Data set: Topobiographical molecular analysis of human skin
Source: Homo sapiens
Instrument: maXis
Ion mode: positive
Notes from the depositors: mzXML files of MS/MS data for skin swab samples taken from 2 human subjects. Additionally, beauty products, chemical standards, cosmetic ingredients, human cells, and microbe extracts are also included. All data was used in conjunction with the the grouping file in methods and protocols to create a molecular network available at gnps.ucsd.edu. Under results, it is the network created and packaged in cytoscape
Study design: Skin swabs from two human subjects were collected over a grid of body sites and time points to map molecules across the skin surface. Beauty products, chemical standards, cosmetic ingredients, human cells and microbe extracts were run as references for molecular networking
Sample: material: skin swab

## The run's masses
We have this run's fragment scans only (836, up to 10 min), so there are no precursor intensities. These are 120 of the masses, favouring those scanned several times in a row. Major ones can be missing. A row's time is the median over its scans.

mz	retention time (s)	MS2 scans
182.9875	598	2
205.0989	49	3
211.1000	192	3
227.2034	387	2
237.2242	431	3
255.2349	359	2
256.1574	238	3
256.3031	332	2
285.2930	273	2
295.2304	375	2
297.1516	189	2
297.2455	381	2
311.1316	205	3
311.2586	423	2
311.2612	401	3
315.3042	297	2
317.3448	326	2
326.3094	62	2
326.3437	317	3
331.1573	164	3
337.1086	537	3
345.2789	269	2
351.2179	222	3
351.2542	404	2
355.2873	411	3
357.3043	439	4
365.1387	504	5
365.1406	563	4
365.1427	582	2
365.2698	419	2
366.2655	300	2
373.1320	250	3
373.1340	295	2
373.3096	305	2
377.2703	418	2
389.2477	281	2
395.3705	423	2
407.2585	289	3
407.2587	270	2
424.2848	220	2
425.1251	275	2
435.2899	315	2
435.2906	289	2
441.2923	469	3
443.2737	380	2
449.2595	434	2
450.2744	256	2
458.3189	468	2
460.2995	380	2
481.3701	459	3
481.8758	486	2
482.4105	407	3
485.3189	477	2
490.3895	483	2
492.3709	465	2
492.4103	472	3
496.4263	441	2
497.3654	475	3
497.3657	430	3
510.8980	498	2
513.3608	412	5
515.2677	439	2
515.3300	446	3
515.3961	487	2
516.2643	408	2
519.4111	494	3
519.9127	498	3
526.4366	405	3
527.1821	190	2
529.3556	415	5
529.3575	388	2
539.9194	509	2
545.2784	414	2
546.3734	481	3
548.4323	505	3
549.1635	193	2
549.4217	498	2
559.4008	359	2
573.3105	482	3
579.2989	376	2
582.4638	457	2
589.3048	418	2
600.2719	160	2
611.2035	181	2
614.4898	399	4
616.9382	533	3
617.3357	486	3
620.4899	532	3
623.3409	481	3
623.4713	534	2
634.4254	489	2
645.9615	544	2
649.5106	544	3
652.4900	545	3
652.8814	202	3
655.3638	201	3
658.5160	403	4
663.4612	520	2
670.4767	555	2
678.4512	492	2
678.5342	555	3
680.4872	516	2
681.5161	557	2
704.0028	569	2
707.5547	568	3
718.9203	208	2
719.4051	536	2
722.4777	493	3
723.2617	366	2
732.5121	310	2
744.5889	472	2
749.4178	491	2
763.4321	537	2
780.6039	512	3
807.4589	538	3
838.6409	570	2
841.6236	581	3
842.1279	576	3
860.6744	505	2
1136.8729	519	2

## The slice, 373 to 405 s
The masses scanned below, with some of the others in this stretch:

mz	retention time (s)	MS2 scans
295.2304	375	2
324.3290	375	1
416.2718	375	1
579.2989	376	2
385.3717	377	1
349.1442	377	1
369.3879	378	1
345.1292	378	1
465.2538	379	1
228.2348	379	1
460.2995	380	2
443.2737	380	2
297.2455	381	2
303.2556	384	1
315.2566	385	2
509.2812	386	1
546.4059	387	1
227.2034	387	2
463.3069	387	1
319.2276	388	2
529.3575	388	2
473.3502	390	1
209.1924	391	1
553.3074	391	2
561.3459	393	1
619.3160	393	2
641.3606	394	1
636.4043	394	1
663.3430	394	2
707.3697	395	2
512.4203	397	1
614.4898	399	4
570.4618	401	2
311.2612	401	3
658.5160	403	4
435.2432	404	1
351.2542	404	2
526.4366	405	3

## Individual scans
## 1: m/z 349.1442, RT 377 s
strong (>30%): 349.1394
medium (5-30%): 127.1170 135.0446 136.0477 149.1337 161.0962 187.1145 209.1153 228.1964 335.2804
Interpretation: Tentative composition C20H22NaO4+. Another ion of the same compound would help confirm this.

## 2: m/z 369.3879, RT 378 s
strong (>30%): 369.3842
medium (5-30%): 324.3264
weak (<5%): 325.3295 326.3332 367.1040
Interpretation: Likely Stearamidopropyl dimethylamine, CCCCCCCCCCCCCCCCCC(=O)NCCCN(C)C or a close isomer (C23H48N2O, [M+H]+). Confidence 0.80. Class: Fatty Acyls.
Peaks:
- m/z 369.3842 C23H49N2O+ (precursor)
- m/z 324.3264 C21H42NO+ (loss of C2H7N)

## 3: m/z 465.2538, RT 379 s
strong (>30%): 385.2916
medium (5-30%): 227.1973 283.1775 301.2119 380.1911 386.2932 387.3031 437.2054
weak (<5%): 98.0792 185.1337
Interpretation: Tentatively CCCCCCCCCCCCOCCOCCOCCOCCOP(=O)(O)O or a related isomer (C20H43O8P, [M+Na]+). Another ion of the same compound would help confirm this. Confidence 0.52.
Peaks:
- m/z 385.2916 C20H42NaO5+ (loss of HPO3)
- m/z 227.1973 C14H27O2+

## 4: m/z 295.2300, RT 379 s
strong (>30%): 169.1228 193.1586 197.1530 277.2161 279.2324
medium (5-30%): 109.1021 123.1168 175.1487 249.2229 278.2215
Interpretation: Tentative composition C18H31O3+. Confidence 0.86.
Peaks:
- m/z 277.2161 C18H29O2+ (loss of H2O)
- m/z 249.2229 C17H29O+ (loss of CH2O2)
- m/z 197.1530 C12H21O2+ (loss of C6H10O)
- m/z 193.1586 C13H21O+
- m/z 175.1487 C13H19+
- m/z 169.1228 C10H17O2+
- m/z 123.1168 C9H15+
- m/z 109.1021 C8H13+

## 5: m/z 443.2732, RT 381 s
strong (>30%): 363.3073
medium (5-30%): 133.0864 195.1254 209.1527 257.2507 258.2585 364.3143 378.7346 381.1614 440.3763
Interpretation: Elutes with scan 3, and together they fit one molecule, C20H43O8P, as [M+Na]+ there and [M+H]+ here. Tentatively CCCCCCCCCCCCOCCOCCOCCOCCOP(=O)(O)O or a related isomer (C20H43O8P, [M+H]+). A better scan would help confirm this. Confidence 0.53.
Peaks:
- m/z 363.3073 C20H43O5+ (loss of HPO3)
- m/z 209.1527 C13H21O2+
- m/z 133.0864 C6H13O3+

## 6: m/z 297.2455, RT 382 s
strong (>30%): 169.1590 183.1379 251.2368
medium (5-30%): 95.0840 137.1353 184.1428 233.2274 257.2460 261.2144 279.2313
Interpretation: Ion C18H33O3+, likely [M+H]+ of C18H32O3; structure open. Confidence 0.70.
Peaks:
- m/z 279.2313 C18H31O2+ (loss of H2O)
- m/z 251.2368 C17H31O+ (loss of CH2O2)
- m/z 233.2274 C17H29+ (loss of CH2O2 + H2O)
- m/z 183.1379 C11H19O2+
- m/z 169.1590 C11H21O+
- m/z 95.0840 C7H11+

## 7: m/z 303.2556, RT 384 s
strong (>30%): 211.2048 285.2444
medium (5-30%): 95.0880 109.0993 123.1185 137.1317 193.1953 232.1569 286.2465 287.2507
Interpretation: Tentative composition C17H35O4+.

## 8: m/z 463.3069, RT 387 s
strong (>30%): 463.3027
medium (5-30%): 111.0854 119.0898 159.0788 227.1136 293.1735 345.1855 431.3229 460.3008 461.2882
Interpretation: Tentative composition C25H44NaO6+. Another ion of the same compound would help confirm this.

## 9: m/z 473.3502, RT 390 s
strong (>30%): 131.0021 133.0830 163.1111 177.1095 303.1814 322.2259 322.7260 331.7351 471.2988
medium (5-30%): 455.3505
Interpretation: Tentative composition C26H49O7+. A better scan would help confirm this.

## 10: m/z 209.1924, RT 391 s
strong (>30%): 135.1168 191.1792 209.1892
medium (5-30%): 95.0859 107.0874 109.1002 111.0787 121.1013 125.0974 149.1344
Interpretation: Ion C14H25O+, likely [M+H]+ of C14H24O; structure open. Confidence 0.82.
Peaks:
- m/z 209.1892 C14H25O+ (precursor)
- m/z 191.1792 C14H23+ (loss of H2O)
- m/z 135.1168 C10H15+ (loss of C4H10O)
- m/z 121.1013 C9H13+ (loss of C5H12O)
- m/z 111.0787 C7H11O+ (loss of C7H14)
- m/z 109.1002 C8H13+
- m/z 95.0859 C7H11+

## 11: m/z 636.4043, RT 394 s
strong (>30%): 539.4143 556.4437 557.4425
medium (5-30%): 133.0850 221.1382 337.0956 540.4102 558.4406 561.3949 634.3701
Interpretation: Tentative composition C28H62NO12S+.

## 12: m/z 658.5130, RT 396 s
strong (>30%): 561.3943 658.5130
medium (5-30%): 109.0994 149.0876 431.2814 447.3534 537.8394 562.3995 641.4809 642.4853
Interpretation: Ion formula C33H72NO11+; adduct and structure open. A better scan would help confirm this.

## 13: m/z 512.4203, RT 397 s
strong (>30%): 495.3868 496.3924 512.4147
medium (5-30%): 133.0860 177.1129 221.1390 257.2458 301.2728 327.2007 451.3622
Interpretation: Tentatively Dodecylheptaglycol, CCCCCCCCCCCCOCCOCCOCCOCCOCCOCCOCCO or a related isomer (C26H54O8, [M+NH4]+). Confidence 0.50. Class: Organooxygen compounds.
Ranked candidates for C26H54O8 [M+NH4]+:
- Dodecylheptaglycol, CCCCCCCCCCCCOCCOCCOCCOCCOCCOCCOCCO: 42%
- not listed: 58%
Peaks:
- m/z 512.4147 C26H58NO8+ (precursor)
- m/z 495.3868 C26H55O8+ (loss of NH3)
- m/z 451.3622 C24H51O7+ (loss of C2H7NO)
- m/z 327.2007 C14H31O8+
- m/z 257.2458 C16H33O2+
- m/z 221.1390 C10H21O5+
- m/z 177.1129 C8H17O4+
- m/z 133.0860 C6H13O3+

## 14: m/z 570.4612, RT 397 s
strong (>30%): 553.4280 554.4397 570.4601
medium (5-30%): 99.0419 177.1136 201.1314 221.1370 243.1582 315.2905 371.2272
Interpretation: Tentative composition C29H64NO9+. A better scan would help confirm this.

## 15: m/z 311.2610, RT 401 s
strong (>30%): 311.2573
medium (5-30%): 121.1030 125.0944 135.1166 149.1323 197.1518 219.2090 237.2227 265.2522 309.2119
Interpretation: Tentative composition C19H35O3+. A better scan would help confirm this.

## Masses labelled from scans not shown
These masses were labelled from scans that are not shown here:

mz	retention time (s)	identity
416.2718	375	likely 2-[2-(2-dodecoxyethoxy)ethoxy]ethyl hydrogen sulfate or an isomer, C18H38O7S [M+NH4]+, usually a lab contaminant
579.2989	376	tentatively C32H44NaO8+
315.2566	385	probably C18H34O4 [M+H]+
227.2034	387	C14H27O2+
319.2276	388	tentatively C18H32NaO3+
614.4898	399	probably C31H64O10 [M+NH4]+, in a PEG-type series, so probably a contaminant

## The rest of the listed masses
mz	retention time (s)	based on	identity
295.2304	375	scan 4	tentatively C18H31O3+
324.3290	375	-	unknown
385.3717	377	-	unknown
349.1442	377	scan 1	tentatively C20H22NaO4+
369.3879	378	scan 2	likely Stearamidopropyl dimethylamine or an isomer, C23H48N2O [M+H]+, usually a lab contaminant
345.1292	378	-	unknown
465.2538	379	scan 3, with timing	probably [M+Na]+ of the molecule that gives 443.2737 (tentatively CCCCCCCCCCCCOCCOCCOCCOCCOP(=O)(O)O or an isomer), usually a lab contaminant
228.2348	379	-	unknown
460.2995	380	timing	probably [M+NH4]+ of the molecule that gives 443.2737 (tentatively CCCCCCCCCCCCOCCOCCOCCOCCOP(=O)(O)O or an isomer), usually a lab contaminant
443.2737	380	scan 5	tentatively CCCCCCCCCCCCOCCOCCOCCOCCOP(=O)(O)O or an isomer, C20H43O8P [M+H]+, usually a lab contaminant
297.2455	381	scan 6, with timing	probably [M+H-H2O]+ of the molecule that gives 315.2566 (C18H34O4)
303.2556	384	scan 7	tentatively C17H35O4+
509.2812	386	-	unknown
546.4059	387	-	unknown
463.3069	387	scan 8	tentatively C25H44NaO6+
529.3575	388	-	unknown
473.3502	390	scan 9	tentatively C26H49O7+
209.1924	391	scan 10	probably C14H24O [M+H]+
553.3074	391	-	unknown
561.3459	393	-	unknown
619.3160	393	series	probably an ethoxylated polymer, one of a series with steps of C2H4O
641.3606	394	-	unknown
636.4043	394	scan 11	tentatively C28H62NO12S+
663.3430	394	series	probably an ethoxylated polymer, one of a series with steps of C2H4O
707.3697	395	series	probably an ethoxylated polymer, one of a series with steps of C2H4O
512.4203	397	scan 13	tentatively Dodecylheptaglycol or an isomer, C26H54O8 [M+NH4]+, usually a lab contaminant
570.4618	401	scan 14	tentatively C29H64NO9+, in a PEG-type series, so probably a contaminant
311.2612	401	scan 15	tentatively C19H35O3+
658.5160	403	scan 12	probably C33H72NO11+, in a PEG-type series, so probably a contaminant
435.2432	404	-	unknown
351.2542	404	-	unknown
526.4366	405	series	probably an ethoxylated polymer, one of a series with steps of C2H4O

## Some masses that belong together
- At 380 s, 3 masses probably come from one molecule, tentatively CCCCCCCCCCCCOCCOCCOCCOCCOP(=O)(O)O or an isomer (C20H43O8P), usually a lab contaminant: 443.2737 [M+H]+, 465.2538 [M+Na]+ and 460.2995 [M+NH4]+.
- At 385 s, 2 masses probably come from one molecule, C18H34O4: 315.2566 [M+H]+ and 297.2455 [M+H-H2O]+.